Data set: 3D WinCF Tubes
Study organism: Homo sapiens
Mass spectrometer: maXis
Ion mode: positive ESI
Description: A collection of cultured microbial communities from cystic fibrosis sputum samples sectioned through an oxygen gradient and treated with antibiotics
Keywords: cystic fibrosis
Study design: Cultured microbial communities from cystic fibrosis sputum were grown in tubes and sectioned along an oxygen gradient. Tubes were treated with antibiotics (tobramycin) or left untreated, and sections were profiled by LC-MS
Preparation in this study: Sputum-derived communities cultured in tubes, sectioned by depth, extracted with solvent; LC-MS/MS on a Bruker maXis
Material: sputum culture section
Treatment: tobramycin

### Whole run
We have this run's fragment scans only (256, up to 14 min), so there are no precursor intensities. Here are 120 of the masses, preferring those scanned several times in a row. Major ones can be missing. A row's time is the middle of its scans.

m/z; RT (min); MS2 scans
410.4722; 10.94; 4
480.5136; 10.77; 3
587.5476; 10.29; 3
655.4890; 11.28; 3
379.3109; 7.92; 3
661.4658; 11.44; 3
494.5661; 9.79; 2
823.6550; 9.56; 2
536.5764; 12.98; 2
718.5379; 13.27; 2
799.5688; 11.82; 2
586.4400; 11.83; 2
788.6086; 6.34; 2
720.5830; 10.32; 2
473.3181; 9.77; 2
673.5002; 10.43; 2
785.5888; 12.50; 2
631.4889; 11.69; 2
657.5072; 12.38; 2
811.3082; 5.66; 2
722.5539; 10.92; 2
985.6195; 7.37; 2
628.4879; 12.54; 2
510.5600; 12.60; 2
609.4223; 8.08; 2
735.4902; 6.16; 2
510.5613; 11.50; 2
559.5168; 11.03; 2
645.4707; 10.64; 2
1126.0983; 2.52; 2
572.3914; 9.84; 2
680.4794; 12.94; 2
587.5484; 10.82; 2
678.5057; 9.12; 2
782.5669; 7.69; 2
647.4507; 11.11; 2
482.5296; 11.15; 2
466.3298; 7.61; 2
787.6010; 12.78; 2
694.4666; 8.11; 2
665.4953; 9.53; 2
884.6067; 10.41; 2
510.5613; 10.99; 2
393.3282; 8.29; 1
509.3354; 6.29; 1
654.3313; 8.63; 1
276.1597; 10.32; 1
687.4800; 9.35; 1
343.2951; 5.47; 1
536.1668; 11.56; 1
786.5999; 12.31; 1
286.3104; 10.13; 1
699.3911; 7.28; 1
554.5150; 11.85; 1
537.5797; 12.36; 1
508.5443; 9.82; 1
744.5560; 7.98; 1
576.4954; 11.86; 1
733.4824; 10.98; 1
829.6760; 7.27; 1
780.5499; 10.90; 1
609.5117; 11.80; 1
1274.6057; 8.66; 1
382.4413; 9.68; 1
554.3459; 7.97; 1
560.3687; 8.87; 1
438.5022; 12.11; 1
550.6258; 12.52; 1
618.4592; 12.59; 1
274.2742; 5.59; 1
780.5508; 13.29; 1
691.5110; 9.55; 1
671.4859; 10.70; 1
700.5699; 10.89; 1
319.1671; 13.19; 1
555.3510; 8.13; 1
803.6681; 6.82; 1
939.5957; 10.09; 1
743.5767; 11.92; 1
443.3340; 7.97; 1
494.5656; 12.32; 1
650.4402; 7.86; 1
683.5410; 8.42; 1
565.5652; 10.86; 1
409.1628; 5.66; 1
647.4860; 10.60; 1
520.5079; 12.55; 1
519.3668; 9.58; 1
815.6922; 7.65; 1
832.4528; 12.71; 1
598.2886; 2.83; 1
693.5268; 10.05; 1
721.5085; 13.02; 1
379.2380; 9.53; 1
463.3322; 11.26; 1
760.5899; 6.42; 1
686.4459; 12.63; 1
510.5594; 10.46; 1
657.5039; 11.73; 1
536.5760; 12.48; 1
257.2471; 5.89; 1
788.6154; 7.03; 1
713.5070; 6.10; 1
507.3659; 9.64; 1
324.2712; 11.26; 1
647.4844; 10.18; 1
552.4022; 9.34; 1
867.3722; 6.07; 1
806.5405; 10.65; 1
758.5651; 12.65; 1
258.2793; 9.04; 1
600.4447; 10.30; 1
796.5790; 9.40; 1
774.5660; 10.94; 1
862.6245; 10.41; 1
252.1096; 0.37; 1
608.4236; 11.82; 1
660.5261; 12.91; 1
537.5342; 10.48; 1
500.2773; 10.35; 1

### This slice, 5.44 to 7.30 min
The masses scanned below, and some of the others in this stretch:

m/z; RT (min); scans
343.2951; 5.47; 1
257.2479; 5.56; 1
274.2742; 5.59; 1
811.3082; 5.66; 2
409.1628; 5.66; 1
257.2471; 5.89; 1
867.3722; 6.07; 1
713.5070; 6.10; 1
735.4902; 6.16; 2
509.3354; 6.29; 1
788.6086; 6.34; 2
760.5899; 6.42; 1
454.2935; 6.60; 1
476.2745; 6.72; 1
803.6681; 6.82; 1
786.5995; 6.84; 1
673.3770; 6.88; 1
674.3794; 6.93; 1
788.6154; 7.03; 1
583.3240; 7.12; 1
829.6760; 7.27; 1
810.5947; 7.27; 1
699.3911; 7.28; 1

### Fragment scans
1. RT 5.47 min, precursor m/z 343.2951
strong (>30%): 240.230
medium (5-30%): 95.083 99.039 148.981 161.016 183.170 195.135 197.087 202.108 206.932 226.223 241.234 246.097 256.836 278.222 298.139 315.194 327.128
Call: The ion is C19H39N2O3+. Some main peaks are unassigned, so the spectrum may be mixed.

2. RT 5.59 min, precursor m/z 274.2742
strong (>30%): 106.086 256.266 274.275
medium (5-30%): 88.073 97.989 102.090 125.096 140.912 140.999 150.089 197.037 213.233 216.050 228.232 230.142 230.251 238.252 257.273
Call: Likely formula C16H35NO2 ([M+H]+, ion C16H36NO2+).

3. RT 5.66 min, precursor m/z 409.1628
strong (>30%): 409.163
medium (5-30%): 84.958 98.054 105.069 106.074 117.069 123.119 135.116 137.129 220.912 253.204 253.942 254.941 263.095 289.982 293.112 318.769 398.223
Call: Best ion formula, uncertain: C22H26NaO6+. This scan alone may not settle the call.

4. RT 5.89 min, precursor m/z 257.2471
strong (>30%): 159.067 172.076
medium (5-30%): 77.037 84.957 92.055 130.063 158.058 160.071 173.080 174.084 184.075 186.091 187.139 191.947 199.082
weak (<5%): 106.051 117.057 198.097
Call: Best ion formula, uncertain: C16H33O2+. Some main peaks are unassigned, so the spectrum may be mixed.

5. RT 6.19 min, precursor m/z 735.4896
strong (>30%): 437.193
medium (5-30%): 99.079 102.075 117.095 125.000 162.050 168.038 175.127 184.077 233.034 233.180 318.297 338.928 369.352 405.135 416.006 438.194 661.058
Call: Best ion formula, uncertain: C40H73NaO8P+. Another ion of the same compound would help confirm this. Some main peaks are unassigned, so the spectrum may be mixed.

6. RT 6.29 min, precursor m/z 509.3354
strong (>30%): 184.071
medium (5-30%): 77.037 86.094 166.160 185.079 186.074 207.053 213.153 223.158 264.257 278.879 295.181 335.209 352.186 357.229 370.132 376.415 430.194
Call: Best ion formula, uncertain: C24H50N2O7P+. This scan alone may not settle the call.
Peak formulas, by exact mass:
- m/z 77.037 C6H5+
- m/z 166.160 C11H20N+
- m/z 185.079 C9H13O4+
- m/z 207.053 C6H12N2O4P+
- m/z 335.209 C15H32N2O4P+ (loss of C9H18O3)
- m/z 352.186 C15H31NO6P+ (loss of C9H19NO)
Chance of each structure for C24H49N2O7P [M+H]+:
- CCCCCCCCCCCCCCCC(=O)NC(COP(=O)([O-])OCC[N+](C)(C)C)C(=O)O, p=0.24
- other, p=0.76

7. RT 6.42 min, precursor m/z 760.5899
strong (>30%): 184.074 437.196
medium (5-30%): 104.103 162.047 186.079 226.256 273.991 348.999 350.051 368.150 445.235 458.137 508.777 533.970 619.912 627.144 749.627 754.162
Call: The ion is C42H83NO8P+. This scan alone may not settle the call.

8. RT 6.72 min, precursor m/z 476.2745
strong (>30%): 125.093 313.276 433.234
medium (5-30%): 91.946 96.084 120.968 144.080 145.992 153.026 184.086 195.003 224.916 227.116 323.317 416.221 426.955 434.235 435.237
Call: A weak lead: LPE 16:0, C21H44NO7P, [M+Na]+.
Peak formulas, by exact mass:
- m/z 120.968 C2H2O4P+
- m/z 125.093 C6H14NaO+
- m/z 144.080 C10H10N+
- m/z 195.003 C3H9NaO6P+
- m/z 433.234 C19H39NaO7P+ (loss of C2H5N)

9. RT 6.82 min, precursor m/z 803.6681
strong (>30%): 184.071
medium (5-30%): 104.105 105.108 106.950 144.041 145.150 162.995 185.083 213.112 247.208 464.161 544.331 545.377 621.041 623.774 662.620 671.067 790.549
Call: A weak lead: SM 40:0;O4, C45H93N2O8P, [M+H-H2O]+. This scan alone may not settle the call.
Peak formulas, by exact mass:
- m/z 144.041 C2H11NO4P+
- m/z 213.112 C11H17O4+
- m/z 662.620 C39H85NO4P+ (loss of C6H7NO3)

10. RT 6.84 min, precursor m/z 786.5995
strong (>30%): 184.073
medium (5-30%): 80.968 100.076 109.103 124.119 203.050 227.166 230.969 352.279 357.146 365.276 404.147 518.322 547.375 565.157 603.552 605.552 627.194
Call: Best ion formula, uncertain: C44H85NO8P+. Class: Glycerophospholipids.
Peak formulas, by exact mass:
- m/z 100.076 C5H10NO+
- m/z 230.969 C7H4O7P+
- m/z 518.322 C26H49NO7P+
- m/z 547.375 C29H56O7P+
- m/z 605.552 C39H73O4+ (loss of C5H12NO4P)

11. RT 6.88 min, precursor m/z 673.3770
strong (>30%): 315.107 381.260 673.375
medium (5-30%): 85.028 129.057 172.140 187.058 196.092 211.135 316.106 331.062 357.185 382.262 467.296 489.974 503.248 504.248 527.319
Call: Best ion formula, uncertain: C32H58NaO13+.
Peak formulas, by exact mass:
- m/z 85.028 C4H5O2+
- m/z 315.107 C14H19O8+
- m/z 673.375 C32H58NaO13+ (precursor)
Chance of each structure for C32H58O13 [M+Na]+:
- Rha-Rha-C10-C10, CCCCCCCC(CC(=O)O)OC(=O)CC(CCCCCCC)OC1OC(C)C(O)C(O)C1OC1OC(C)C(O)C(O)C1O, p=0.37
- CCCCCCCC(CC(=O)O)OC(=O)CC(CCCCCCC)OC1OC(C)C(O)C(OC2OC(C)C(O)C(O)C2O)C1O, p=0.13
- CCCCCCCC(CC(=O)O)OC(=O)CC(CCCCCCC)OC1(OC2OC(C)C(O)C(O)C2O)COC(C)C(O)C1O, p=0.09
- CCCCCC(C)C(CC(=O)O)OC(=O)CC(OC1OC(C)C(O)C(O)C1OC1OC(C)C(O)C(O)C1O)C(C)CCCCC, p=0.09
- other, p=0.32

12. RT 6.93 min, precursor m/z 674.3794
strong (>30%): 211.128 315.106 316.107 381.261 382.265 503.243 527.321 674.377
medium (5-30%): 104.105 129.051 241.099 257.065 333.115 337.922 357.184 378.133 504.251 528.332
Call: Best ion formula, uncertain: C32H58NaO13+. The selected precursor is its M+1 isotope peak.

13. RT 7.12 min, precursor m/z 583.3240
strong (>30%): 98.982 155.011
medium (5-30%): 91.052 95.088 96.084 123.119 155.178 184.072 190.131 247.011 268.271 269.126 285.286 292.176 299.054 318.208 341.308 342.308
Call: Best ion formula, uncertain: C27H52O11P+. Another ion of the same compound would help confirm this.

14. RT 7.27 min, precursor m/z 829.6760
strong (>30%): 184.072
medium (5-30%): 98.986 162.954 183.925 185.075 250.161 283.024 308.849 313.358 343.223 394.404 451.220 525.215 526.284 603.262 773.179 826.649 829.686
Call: Best ion formula, uncertain: C47H94N2O7P+.
Peak formulas, by exact mass:
- m/z 162.954 C2N2O5P+
- m/z 313.358 C20H45N2+
- m/z 394.404 C26H52NO+
- m/z 829.686 C47H94N2O7P+ (precursor)

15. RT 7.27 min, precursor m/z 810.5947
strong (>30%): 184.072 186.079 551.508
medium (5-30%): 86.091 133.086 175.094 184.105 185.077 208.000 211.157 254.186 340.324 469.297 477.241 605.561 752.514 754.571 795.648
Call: A weak lead: PC 38:4, C46H84NO8P, [M+H]+.
Peak formulas, by exact mass:
- m/z 208.000 C5H7NO6P+
- m/z 254.186 C11H29NO3P+
- m/z 752.514 C42H75NO8P+ (loss of C4H10)
- m/z 754.571 C43H81NO7P+ (loss of C3H4O)

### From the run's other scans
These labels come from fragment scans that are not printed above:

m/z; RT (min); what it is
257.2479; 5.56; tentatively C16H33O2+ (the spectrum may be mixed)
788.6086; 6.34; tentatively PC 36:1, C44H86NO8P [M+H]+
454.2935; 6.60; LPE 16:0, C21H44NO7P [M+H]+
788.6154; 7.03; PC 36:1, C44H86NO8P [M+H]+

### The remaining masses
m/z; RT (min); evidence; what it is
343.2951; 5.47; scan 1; probably C19H39N2O3+ (the spectrum may be mixed)
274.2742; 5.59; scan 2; probably C16H35NO2 [M+H]+
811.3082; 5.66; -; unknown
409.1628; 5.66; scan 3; tentatively C22H26NaO6+
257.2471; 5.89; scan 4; tentatively C16H33O2+ (the spectrum may be mixed)
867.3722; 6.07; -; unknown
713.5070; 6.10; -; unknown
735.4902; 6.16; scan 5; tentatively C40H73NaO8P+ (the spectrum may be mixed)
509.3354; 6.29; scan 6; tentatively C24H50N2O7P+
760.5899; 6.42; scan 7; probably C42H83NO8P+
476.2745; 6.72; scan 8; tentatively LPE 16:0, C21H44NO7P [M+Na]+
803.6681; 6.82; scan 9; tentatively SM 40:0;O4, C45H93N2O8P [M+H-H2O]+
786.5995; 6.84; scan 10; tentatively C44H85NO8P+
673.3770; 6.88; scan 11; tentatively C32H58NaO13+
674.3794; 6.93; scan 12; perhaps an isotope peak of C32H58NaO13+
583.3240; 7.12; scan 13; tentatively C27H52O11P+
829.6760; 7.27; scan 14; tentatively C47H94N2O7P+
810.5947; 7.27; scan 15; tentatively PC 38:4, C46H84NO8P [M+H]+
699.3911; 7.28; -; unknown